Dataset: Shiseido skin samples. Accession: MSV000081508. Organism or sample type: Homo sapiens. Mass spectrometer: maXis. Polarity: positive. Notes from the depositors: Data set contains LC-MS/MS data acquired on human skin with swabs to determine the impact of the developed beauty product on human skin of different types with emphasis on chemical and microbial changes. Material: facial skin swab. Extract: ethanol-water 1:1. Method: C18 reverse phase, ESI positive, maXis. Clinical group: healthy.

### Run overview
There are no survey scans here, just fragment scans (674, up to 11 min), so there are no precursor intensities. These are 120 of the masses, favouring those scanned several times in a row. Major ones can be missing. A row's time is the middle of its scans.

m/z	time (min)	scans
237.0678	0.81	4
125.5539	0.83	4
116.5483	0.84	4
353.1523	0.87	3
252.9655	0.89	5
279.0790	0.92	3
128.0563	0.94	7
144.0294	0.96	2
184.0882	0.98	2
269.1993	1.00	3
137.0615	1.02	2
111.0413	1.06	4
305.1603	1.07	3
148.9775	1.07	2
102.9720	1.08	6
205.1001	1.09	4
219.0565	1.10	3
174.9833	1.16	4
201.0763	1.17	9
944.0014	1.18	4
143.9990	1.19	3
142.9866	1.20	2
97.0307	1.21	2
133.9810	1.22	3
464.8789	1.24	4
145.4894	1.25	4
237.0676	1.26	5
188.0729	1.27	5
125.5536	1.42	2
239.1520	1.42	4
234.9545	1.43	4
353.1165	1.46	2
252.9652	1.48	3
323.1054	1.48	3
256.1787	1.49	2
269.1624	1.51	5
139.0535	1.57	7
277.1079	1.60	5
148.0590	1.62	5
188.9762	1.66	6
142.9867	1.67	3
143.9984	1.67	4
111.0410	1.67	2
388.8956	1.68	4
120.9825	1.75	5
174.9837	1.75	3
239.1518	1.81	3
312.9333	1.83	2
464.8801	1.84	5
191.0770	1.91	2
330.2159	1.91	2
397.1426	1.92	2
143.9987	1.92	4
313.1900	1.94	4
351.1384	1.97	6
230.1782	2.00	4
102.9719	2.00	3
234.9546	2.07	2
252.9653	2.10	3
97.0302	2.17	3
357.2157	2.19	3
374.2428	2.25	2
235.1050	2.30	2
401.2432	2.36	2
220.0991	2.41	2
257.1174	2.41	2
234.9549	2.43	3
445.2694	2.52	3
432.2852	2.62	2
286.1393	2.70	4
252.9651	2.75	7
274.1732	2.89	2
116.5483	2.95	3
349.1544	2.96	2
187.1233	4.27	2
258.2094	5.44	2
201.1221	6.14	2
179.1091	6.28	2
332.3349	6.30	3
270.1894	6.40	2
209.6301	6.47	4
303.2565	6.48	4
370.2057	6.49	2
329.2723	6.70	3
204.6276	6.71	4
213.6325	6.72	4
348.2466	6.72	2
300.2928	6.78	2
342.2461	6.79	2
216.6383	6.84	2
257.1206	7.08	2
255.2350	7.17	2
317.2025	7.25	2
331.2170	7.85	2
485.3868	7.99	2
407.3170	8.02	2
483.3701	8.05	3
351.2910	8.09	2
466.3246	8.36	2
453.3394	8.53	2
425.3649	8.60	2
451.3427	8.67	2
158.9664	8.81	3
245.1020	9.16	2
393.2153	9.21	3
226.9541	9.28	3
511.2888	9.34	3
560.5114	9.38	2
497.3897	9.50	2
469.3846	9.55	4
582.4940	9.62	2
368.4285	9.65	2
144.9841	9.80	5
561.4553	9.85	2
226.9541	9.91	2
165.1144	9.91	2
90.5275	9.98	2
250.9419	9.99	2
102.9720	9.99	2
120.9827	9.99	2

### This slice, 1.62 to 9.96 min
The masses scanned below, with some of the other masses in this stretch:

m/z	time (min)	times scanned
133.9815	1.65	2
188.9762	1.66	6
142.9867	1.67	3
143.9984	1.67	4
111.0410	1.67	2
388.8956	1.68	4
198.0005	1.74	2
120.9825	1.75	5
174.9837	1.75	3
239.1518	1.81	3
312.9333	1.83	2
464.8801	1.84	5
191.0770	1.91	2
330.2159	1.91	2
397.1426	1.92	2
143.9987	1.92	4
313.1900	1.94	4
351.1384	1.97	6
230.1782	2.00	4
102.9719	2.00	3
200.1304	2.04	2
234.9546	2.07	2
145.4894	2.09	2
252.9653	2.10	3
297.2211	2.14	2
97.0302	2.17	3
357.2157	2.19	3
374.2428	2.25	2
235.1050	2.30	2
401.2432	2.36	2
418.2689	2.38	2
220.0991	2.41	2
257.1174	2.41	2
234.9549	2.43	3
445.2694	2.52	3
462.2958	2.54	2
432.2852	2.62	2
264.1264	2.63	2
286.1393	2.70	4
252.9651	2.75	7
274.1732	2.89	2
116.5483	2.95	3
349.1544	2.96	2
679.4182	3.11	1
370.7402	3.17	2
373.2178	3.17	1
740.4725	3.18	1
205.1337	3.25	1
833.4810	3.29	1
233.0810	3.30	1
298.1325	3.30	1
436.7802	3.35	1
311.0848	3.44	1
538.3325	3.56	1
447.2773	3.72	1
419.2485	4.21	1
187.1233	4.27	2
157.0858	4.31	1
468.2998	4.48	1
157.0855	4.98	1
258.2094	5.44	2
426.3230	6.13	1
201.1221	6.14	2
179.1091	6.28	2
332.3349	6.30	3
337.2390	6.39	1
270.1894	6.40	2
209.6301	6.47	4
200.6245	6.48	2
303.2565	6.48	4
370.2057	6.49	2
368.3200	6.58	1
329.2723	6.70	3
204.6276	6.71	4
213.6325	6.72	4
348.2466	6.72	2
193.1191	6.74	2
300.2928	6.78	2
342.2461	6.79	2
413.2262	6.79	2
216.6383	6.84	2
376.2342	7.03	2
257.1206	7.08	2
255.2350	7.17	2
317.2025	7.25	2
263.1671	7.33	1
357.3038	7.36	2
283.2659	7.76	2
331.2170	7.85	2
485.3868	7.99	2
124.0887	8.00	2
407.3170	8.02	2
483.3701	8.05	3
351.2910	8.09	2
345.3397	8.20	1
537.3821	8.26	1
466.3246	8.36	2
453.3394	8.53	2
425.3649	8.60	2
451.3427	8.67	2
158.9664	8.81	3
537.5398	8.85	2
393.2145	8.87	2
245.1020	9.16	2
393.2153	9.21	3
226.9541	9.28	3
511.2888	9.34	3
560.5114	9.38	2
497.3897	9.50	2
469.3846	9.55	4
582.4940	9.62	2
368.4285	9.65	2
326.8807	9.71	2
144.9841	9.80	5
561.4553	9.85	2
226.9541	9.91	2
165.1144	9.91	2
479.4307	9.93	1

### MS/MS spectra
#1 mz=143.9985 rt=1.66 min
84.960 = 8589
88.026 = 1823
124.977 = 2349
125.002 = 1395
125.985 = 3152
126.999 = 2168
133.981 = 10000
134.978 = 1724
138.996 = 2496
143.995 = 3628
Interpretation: Likely inorganic or metal-containing ion. A better scan would help confirm this. Estimated probability 0.77.

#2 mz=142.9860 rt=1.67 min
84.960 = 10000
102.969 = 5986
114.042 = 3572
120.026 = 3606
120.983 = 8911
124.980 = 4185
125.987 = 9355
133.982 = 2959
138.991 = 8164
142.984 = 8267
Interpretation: Likely inorganic or metal-containing ion. Estimated probability 0.80.

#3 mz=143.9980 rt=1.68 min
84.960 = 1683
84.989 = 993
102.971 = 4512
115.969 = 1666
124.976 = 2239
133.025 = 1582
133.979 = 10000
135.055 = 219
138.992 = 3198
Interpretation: Likely inorganic or metal-containing ion. Estimated probability 0.80.

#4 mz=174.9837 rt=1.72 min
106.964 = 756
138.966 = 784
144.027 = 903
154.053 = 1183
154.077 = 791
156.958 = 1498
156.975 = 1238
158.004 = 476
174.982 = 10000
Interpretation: Likely inorganic or metal-containing ion. A better scan would help confirm this. Estimated probability 0.77.

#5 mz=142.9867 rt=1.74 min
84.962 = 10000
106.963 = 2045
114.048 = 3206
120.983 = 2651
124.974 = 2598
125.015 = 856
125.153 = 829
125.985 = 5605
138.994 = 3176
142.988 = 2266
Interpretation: Likely inorganic or metal-containing ion. A better scan would help confirm this. Estimated probability 0.72.

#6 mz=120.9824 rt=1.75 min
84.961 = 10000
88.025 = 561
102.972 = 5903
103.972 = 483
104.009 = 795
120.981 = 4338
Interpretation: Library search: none. No formula scored well. Losses from the precursor: H2O to 102.972, 2 H2O to 84.961.

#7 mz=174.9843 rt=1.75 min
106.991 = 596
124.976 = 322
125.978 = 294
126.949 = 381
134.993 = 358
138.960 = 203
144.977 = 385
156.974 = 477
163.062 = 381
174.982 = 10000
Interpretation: Likely inorganic or metal-containing ion. A better scan would help confirm this. Estimated probability 0.66.

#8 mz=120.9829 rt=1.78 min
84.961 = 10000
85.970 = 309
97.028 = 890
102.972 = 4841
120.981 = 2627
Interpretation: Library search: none. No formula scored well. Losses from the precursor: H2O to 102.972, 2 H2O to 84.961.

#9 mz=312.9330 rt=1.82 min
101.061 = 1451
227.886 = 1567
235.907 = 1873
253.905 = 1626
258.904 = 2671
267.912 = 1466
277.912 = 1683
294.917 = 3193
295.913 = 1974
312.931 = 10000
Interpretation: Likely inorganic or metal-containing ion. A better scan would help confirm this. Estimated probability 0.54.

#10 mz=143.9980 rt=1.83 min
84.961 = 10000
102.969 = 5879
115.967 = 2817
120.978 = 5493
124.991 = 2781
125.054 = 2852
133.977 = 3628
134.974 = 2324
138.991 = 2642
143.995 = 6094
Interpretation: Likely inorganic or metal-containing ion. A better scan would help confirm this. Estimated probability 0.74.

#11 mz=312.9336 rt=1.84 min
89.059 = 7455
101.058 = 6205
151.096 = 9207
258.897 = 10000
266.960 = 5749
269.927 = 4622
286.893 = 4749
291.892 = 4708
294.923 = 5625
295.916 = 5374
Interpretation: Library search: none. No formula scored well. Losses from the precursor: H2O to 294.923, HNCO to 269.927. Fragments with one fitting formula: 89.059 C4H9O2+. Possible markers: 89.059 (polyethylene glycol unit).

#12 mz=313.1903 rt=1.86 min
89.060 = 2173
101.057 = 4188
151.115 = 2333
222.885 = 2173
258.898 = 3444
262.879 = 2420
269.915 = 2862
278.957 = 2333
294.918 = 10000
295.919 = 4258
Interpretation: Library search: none. No formula scored well. Fragments with one fitting formula: 89.060 C4H9O2+. Possible markers: 89.060 (polyethylene glycol unit).

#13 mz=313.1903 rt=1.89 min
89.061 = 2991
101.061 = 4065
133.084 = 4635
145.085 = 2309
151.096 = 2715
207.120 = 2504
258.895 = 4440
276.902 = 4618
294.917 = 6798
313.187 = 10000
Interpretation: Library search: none. No formula scored well. Fragments with one fitting formula: 89.061 C4H9O2+. Possible markers: 89.061 (polyethylene glycol unit).

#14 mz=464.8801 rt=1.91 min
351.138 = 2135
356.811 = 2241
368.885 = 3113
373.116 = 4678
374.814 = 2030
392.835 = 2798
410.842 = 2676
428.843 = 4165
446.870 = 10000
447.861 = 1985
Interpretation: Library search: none. No formula scored well. Losses from the precursor: H2O to 446.870.

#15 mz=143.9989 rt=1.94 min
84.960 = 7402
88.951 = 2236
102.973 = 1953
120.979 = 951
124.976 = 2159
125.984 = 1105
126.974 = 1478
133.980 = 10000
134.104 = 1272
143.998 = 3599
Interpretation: Likely inorganic or metal-containing ion. Estimated probability 0.80.

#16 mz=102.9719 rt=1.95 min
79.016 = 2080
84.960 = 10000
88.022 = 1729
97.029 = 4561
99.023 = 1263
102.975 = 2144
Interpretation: Likely inorganic or metal-containing ion. A better scan would help confirm this. Estimated probability 0.72.

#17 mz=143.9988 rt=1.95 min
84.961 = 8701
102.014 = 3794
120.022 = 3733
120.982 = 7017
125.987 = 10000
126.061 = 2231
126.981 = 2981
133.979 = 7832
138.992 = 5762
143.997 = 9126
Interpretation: Likely inorganic or metal-containing ion. Estimated probability 0.80.

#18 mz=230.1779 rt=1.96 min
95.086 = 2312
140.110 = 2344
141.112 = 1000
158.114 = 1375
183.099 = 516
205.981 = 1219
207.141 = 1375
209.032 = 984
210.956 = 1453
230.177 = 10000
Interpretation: Tentative composition C12H24NO3+. A better scan would help confirm this.

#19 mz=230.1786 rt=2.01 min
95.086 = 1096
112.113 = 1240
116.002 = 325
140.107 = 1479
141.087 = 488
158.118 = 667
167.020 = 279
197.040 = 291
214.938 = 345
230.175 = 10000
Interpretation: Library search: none. No formula scored well. Fragments with one fitting formula: 112.113 C7H14N+.

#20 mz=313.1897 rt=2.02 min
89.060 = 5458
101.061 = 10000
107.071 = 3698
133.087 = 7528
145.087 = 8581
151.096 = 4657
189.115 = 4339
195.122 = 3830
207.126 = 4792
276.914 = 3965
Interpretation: Likely formula C13H28O8 ([M+H]+, ion C13H29O8+). Estimated probability 0.89. Class: Glycerolipids. A better scan would help confirm this.
Structure candidates for C13H28O8 [M+H]+, most likely first:
  0.08 OCCOCCOCCOCC(O)COCCOCCO (in silico)
  0.05 pentaerythritol ethoxylate (3/4 EO/OH), OCCOCC(COCCO)(COCCO)COCCO
  0.87 none of these
Annotated peaks:
  m/z 195.122 C8H19O5+ (C5H10O3 lost)
  m/z 151.096 C6H15O4+ (C7H14O4 lost)
  m/z 145.087 C7H13O3+
  m/z 133.087 C6H13O3+ (C7H16O5 lost)
  m/z 107.071 C4H11O3+
  m/z 101.061 C5H9O2+
  m/z 89.060 C4H9O2+

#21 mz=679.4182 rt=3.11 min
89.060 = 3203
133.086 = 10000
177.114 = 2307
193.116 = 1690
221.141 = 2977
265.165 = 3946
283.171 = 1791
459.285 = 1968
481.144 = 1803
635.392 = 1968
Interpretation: [M+H]+ of C30H62O16, probably HO-PEG15-OH, OCCOCCOCCOCCOCCOCCOCCOCCOCCOCCOCCOCCOCCOCCOCCO. A better scan would help confirm this. Estimated probability 0.75.
Structure candidates for C30H62O16 [M+H]+, most likely first:
  0.75 HO-PEG15-OH, OCCOCCOCCOCCOCCOCCOCCOCCOCCOCCOCCOCCOCCOCCOCCO
  0.25 none of these
Annotated peaks:
  m/z 635.392 C28H59O15+ (C2H4O lost)
  m/z 459.285 C20H43O11+ (piece *OCCOCCOCCOCCOCCOCCOCCOCCOCCOCCO)
  m/z 283.171 C19H23O2+
  m/z 265.165 C12H25O6+ (piece *CCOCCOCCOCCOCCOCCO)
  m/z 221.141 C10H21O5+ (piece *CCOCCOCCOCCOCCO)
  m/z 177.114 C8H17O4+ (piece *CCOCCOCCOCCO)
  m/z 133.086 C6H13O3+ (piece *CCOCCOCCO)
  m/z 89.060 C4H9O2+ (piece *CCOCCO)

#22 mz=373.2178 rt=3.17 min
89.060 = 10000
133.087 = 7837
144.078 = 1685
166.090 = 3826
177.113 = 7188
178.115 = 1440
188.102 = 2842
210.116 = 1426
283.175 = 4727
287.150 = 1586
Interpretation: Likely formula C19H32O7 ([M+H]+, ion C19H33O7+). A better scan would help confirm this. Estimated probability 0.71.
Annotated peaks:
  m/z 287.150 C14H23O6+ (C5H10O lost)
  m/z 283.175 C12H27O7+ (C7H6 lost)
  m/z 177.113 C8H17O4+ (C11H16O3 lost)
  m/z 133.087 C6H13O3+
  m/z 89.060 C4H9O2+

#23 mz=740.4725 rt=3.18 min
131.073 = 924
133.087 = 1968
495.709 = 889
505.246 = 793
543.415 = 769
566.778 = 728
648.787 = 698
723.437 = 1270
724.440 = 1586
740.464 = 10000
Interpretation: Tentative composition C32H70NO17+. A better scan would help confirm this.

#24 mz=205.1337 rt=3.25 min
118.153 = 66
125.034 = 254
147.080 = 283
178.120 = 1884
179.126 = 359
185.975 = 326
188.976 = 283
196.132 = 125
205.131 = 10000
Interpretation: Tentative composition C10H18N2NaO+. A better scan would help confirm this. Estimated probability 0.87.
Annotated peaks:
  m/z 205.131 precursor
  m/z 178.120 C9H17NNaO+ (HCN lost)
  m/z 147.080 C8H12NaO+ (C2H6N2 lost)

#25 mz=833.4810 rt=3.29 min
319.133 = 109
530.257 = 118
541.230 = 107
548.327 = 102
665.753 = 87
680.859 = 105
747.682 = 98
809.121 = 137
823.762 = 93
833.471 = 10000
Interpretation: Tentative composition C36H74NaO19+. This ion alone may not settle the call.

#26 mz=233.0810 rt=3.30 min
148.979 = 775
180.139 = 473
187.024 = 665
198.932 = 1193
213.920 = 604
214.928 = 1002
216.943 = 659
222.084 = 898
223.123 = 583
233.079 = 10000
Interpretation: Tentative composition C11H14NaO4+. This ion alone may not settle the call.

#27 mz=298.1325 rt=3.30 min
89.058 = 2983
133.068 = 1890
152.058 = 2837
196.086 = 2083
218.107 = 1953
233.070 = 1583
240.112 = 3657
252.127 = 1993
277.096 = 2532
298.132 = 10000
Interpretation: Tentative composition C14H20NO6+. A better scan would help confirm this.

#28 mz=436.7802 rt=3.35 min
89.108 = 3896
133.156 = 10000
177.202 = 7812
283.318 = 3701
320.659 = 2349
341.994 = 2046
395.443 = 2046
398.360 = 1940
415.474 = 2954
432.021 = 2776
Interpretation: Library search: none. No formula scored well. Fragments with one fitting formula: 89.108 C4H13N2+.

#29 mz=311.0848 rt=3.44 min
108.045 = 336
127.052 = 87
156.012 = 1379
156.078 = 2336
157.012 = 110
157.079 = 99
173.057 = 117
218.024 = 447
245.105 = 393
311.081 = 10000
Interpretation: [M+H]+ of C12H14N4O4S, probably Sulfadimethoxine, COc1cc(NS(=O)(=O)c2ccc(N)cc2)nc(OC)n1. Estimated probability 0.79. Class: Benzene and substituted derivatives.
Structure candidates for C12H14N4O4S [M+H]+, most likely first:
  0.79 Sulfadimethoxine, COc1cc(NS(=O)(=O)c2ccc(N)cc2)nc(OC)n1
  0.09 sulphamoprine, COc1cc(OC)nc(NS(=O)(=O)c2ccc(N)cc2)n1
  0.05 Sulfadoxine, COc1ncnc(NS(=O)(=O)c2ccc(N)cc2)c1OC
  0.07 none of these
Annotated peaks:
  m/z 311.081 precursor
  m/z 245.105 C12H13N4O2+ (H2O2S lost)
  m/z 218.024 C6H8N3O4S+ (piece *S(=O)(=O)Nc1cc(OC)nc(OC)n1)
  m/z 173.057 C6H9N2O4+ (C6H6N2S lost)
  m/z 156.078 C6H10N3O2+ (piece *Nc1cc(OC)nc(OC)n1)
  m/z 156.012 C6H6NO2S+ (piece *S(=O)(=O)c1ccc(N)cc1)
  m/z 108.045 C6H6NO+

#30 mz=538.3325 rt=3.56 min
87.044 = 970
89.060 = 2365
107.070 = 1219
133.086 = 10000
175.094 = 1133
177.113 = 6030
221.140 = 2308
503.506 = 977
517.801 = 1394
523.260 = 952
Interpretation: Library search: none. No formula scored well. Fragments with one fitting formula: 107.070 C4H11O3+, 89.060 C4H9O2+, 87.044 C4H7O2+. Possible markers: 89.060 (polyethylene glycol unit).

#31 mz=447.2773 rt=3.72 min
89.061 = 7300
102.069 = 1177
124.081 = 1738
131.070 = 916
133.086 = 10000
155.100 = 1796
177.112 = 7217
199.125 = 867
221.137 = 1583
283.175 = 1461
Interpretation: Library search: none. No formula scored well. Fragments with one fitting formula: 89.061 C4H9O2+. Possible markers: 89.061 (polyethylene glycol unit).

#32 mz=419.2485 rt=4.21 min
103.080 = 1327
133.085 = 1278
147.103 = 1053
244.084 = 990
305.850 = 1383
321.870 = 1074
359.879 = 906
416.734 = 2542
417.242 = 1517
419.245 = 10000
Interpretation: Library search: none. No formula scored well.

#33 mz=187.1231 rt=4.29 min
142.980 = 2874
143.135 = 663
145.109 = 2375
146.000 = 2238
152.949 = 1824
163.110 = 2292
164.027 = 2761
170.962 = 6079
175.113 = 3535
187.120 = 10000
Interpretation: Composition C10H16N2Na+; not identified further. This ion alone may not settle the call. Much of the strong signal is not assigned to this ion.

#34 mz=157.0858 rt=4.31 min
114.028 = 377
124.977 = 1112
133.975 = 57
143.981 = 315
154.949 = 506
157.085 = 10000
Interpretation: Likely inorganic or metal-containing ion. A better scan would help confirm this. Estimated probability 0.67.

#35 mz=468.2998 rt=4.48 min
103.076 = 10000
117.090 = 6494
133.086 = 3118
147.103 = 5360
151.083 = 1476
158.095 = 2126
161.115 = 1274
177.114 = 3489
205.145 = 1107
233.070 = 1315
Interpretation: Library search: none. No formula scored well.

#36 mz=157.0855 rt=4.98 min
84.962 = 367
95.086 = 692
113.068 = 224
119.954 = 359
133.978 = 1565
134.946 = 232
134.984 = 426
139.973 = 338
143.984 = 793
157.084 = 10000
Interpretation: Likely inorganic or metal-containing ion. A better scan would help confirm this. Estimated probability 0.63.

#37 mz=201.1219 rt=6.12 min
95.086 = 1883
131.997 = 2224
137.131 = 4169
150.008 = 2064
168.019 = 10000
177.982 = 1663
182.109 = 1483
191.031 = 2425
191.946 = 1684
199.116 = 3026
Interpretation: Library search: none. No formula scored well. Fragments with one fitting formula: 95.086 C7H11+.

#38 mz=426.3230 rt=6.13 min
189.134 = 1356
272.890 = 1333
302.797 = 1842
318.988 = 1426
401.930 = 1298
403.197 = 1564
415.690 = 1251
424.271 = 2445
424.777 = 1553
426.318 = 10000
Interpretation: Tentative composition C22H45NNaO5+. This ion alone may not settle the call. Much of the strong signal is not assigned to this ion.

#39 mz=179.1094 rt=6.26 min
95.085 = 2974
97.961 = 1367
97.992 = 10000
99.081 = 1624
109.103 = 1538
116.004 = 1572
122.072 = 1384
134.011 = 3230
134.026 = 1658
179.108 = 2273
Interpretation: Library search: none. No formula scored well. Fragments with one fitting formula: 109.103 C8H13+.

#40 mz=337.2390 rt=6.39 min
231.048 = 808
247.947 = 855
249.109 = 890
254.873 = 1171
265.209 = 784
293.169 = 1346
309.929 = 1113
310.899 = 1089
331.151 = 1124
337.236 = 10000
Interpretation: Tentative composition C20H33O4+. A better scan would help confirm this.

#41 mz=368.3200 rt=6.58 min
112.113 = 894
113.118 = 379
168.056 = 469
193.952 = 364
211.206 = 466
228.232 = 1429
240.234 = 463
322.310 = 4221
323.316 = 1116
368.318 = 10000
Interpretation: Tentative composition C22H42NO3+. A better scan would help confirm this. Estimated probability 0.74.
Annotated peaks:
  m/z 368.318 precursor
  m/z 322.310 C21H40NO+ (CH2O2 lost)
  m/z 240.234 C15H30NO+ (C7H12O2 lost)
  m/z 228.232 C14H30NO+ (C8H12O2 lost)
  m/z 211.206 C14H27O+ (C8H15NO2 lost)
  m/z 112.113 C7H14N+

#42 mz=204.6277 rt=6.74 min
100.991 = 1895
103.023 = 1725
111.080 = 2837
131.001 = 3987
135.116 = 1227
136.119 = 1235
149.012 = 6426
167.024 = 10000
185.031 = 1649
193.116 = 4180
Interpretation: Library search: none. No formula scored well.

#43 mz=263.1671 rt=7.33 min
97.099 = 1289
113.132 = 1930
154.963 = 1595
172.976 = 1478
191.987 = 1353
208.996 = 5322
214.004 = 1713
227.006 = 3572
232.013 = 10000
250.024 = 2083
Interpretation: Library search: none. No formula scored well. Fragments with one fitting formula: 113.132 C8H17+.

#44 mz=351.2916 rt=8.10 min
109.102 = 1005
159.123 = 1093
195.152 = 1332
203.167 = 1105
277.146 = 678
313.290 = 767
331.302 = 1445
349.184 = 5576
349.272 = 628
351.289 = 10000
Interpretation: Tentative composition C20H40NaO3+. This ion alone may not settle the call.

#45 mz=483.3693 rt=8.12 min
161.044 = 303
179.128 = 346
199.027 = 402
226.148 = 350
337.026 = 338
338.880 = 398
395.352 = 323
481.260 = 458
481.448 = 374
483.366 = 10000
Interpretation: Tentative composition C26H52NaO6+. This ion alone may not settle the call.

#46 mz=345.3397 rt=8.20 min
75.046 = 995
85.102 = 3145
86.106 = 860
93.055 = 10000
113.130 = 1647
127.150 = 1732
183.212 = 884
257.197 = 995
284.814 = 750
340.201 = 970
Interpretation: Tentative composition C21H45O3+. Estimated probability 0.80.
Annotated peaks:
  m/z 183.212 C13H27+ (C8H18O3 lost)
  m/z 127.150 C9H19+
  m/z 93.055 C3H9O3+
  m/z 85.102 C6H13+
  m/z 75.046 C3H7O2+

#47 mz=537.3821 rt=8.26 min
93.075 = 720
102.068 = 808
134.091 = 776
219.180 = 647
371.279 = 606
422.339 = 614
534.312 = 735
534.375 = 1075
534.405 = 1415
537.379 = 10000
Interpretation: Tentative composition C29H54NaO7+. This ion alone may not settle the call.

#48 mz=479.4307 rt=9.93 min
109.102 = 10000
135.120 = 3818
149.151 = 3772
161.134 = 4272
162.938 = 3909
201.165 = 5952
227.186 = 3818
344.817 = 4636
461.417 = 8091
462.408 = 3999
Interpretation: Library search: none. Formula candidates: C28H55N4O2+, score 0.80. The first would be C28H54N4O2 as [M+H]+. If C28H55N4O2+: assigned product ions: 462.408 C28H52N3O2+, 461.417 C28H53N4O+, 227.186 C11H23N4O+, 201.165 C15H21+, 161.134 C12H17+, 109.102 C8H13+. Losses from the precursor: NH3 to 462.408, H2O to 461.417.

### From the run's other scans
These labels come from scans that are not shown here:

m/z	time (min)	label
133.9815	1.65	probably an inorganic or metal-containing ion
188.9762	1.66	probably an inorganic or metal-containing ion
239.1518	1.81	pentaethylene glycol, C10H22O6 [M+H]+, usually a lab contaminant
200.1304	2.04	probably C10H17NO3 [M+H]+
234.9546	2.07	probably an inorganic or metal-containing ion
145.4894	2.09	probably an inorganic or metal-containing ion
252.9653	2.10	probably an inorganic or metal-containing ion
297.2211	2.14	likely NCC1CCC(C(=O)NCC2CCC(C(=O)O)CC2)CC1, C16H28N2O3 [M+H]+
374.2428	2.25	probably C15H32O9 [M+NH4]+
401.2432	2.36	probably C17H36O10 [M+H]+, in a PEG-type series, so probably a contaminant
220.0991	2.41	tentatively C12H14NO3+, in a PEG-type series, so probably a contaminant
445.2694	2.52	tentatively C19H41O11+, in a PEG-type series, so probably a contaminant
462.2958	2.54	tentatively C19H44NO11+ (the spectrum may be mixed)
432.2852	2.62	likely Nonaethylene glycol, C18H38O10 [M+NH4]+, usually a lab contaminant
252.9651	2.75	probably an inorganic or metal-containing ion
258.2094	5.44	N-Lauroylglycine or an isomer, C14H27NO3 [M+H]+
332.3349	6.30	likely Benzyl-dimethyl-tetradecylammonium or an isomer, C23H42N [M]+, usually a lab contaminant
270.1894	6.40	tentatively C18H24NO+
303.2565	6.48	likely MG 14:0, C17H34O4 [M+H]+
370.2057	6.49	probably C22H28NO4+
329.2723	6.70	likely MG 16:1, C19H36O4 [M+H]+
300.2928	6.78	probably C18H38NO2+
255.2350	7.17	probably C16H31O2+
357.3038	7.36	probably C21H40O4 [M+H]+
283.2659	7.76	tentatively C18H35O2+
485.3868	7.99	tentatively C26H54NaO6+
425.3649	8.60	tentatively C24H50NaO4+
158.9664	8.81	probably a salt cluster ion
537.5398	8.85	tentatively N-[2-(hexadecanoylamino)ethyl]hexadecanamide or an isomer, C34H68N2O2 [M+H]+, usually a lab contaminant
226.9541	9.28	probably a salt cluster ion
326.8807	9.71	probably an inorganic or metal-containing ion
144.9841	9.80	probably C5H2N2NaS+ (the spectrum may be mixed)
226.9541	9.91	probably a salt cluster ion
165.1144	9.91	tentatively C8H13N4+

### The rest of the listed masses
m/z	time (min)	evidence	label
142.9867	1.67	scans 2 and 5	probably an inorganic or metal-containing ion
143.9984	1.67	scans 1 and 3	probably an inorganic or metal-containing ion
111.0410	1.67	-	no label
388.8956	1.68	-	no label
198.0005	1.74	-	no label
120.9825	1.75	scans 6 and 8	no label
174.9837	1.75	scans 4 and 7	probably an inorganic or metal-containing ion
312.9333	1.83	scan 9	probably an inorganic or metal-containing ion
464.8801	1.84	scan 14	no label
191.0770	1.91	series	likely an ethoxylated polymer, one of a series with steps of C2H4O
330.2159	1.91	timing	probably [M+NH4]+ of the molecule that gives 313.1900 (C13H28O8), in a PEG-type series, so probably a contaminant
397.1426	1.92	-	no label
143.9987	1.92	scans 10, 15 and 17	probably an inorganic or metal-containing ion
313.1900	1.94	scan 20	probably C13H28O8 [M+H]+, in a PEG-type series, so probably a contaminant
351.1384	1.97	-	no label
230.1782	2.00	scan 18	tentatively C12H24NO3+
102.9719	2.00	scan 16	probably an inorganic or metal-containing ion
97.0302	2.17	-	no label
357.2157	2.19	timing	probably [M+H]+ of the molecule that gives 374.2428 (C15H32O9)
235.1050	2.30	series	likely an ethoxylated polymer, one of a series with steps of C2H4O
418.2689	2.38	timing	probably [M+NH4]+ of the molecule that gives 401.2432 (C17H36O10), in a PEG-type series, so probably a contaminant
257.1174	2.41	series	likely an ethoxylated polymer, one of a series with steps of C2H4O
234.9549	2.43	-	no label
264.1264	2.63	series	likely an ethoxylated polymer, one of a series with steps of C2H4O
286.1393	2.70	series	likely an ethoxylated polymer, one of a series with steps of C2H4O
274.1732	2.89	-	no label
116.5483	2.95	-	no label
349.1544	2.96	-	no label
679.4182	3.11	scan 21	likely HO-PEG15-OH, C30H62O16 [M+H]+, usually a lab contaminant
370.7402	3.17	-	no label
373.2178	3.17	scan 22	probably C19H32O7 [M+H]+
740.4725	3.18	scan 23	tentatively C32H70NO17+
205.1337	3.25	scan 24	tentatively C10H18N2NaO+
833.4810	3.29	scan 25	tentatively C36H74NaO19+
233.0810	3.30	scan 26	tentatively C11H14NaO4+
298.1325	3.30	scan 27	tentatively C14H20NO6+
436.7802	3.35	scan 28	no label
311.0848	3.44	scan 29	likely Sulfadimethoxine, C12H14N4O4S [M+H]+, often an added standard
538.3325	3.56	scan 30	no label
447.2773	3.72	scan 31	no label
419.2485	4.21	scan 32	no label
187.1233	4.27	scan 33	probably C10H16N2Na+ (the spectrum may be mixed)
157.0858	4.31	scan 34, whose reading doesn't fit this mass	no label
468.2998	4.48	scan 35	no label
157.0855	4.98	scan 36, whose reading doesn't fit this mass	no label
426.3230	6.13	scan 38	tentatively C22H45NNaO5+ (the spectrum may be mixed)
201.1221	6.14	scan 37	no label
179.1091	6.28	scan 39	no label
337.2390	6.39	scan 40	tentatively C20H33O4+
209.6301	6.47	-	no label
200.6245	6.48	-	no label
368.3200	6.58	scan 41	tentatively C22H42NO3+
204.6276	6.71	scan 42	no label
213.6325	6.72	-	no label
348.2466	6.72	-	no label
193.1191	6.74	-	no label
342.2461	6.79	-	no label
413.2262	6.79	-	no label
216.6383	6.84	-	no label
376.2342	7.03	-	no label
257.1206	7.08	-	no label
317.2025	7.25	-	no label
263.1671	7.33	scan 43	no label
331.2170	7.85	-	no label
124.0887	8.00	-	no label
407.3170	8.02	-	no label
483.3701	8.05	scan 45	tentatively C26H52NaO6+
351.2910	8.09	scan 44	tentatively C20H40NaO3+
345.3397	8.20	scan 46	tentatively C21H45O3+
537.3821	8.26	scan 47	tentatively C29H54NaO7+
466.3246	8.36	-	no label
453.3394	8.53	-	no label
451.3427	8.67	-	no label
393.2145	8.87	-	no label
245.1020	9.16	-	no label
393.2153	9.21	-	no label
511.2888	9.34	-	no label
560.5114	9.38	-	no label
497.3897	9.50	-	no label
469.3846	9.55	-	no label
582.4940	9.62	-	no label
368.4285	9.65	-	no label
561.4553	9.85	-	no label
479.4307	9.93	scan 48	no label

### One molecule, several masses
- At 1.94 min, 2 masses probably come from one molecule, C13H28O8, in a PEG-type series, so probably a contaminant: 313.1900 [M+H]+ and 330.2159 [M+NH4]+.
- At 2.25 min, 2 masses probably come from one molecule, C15H32O9: 374.2428 [M+NH4]+ and 357.2157 [M+H]+.
- At 2.36 min, 2 masses probably come from one molecule, C17H36O10, in a PEG-type series, so probably a contaminant: 401.2432 [M+H]+ and 418.2689 [M+NH4]+.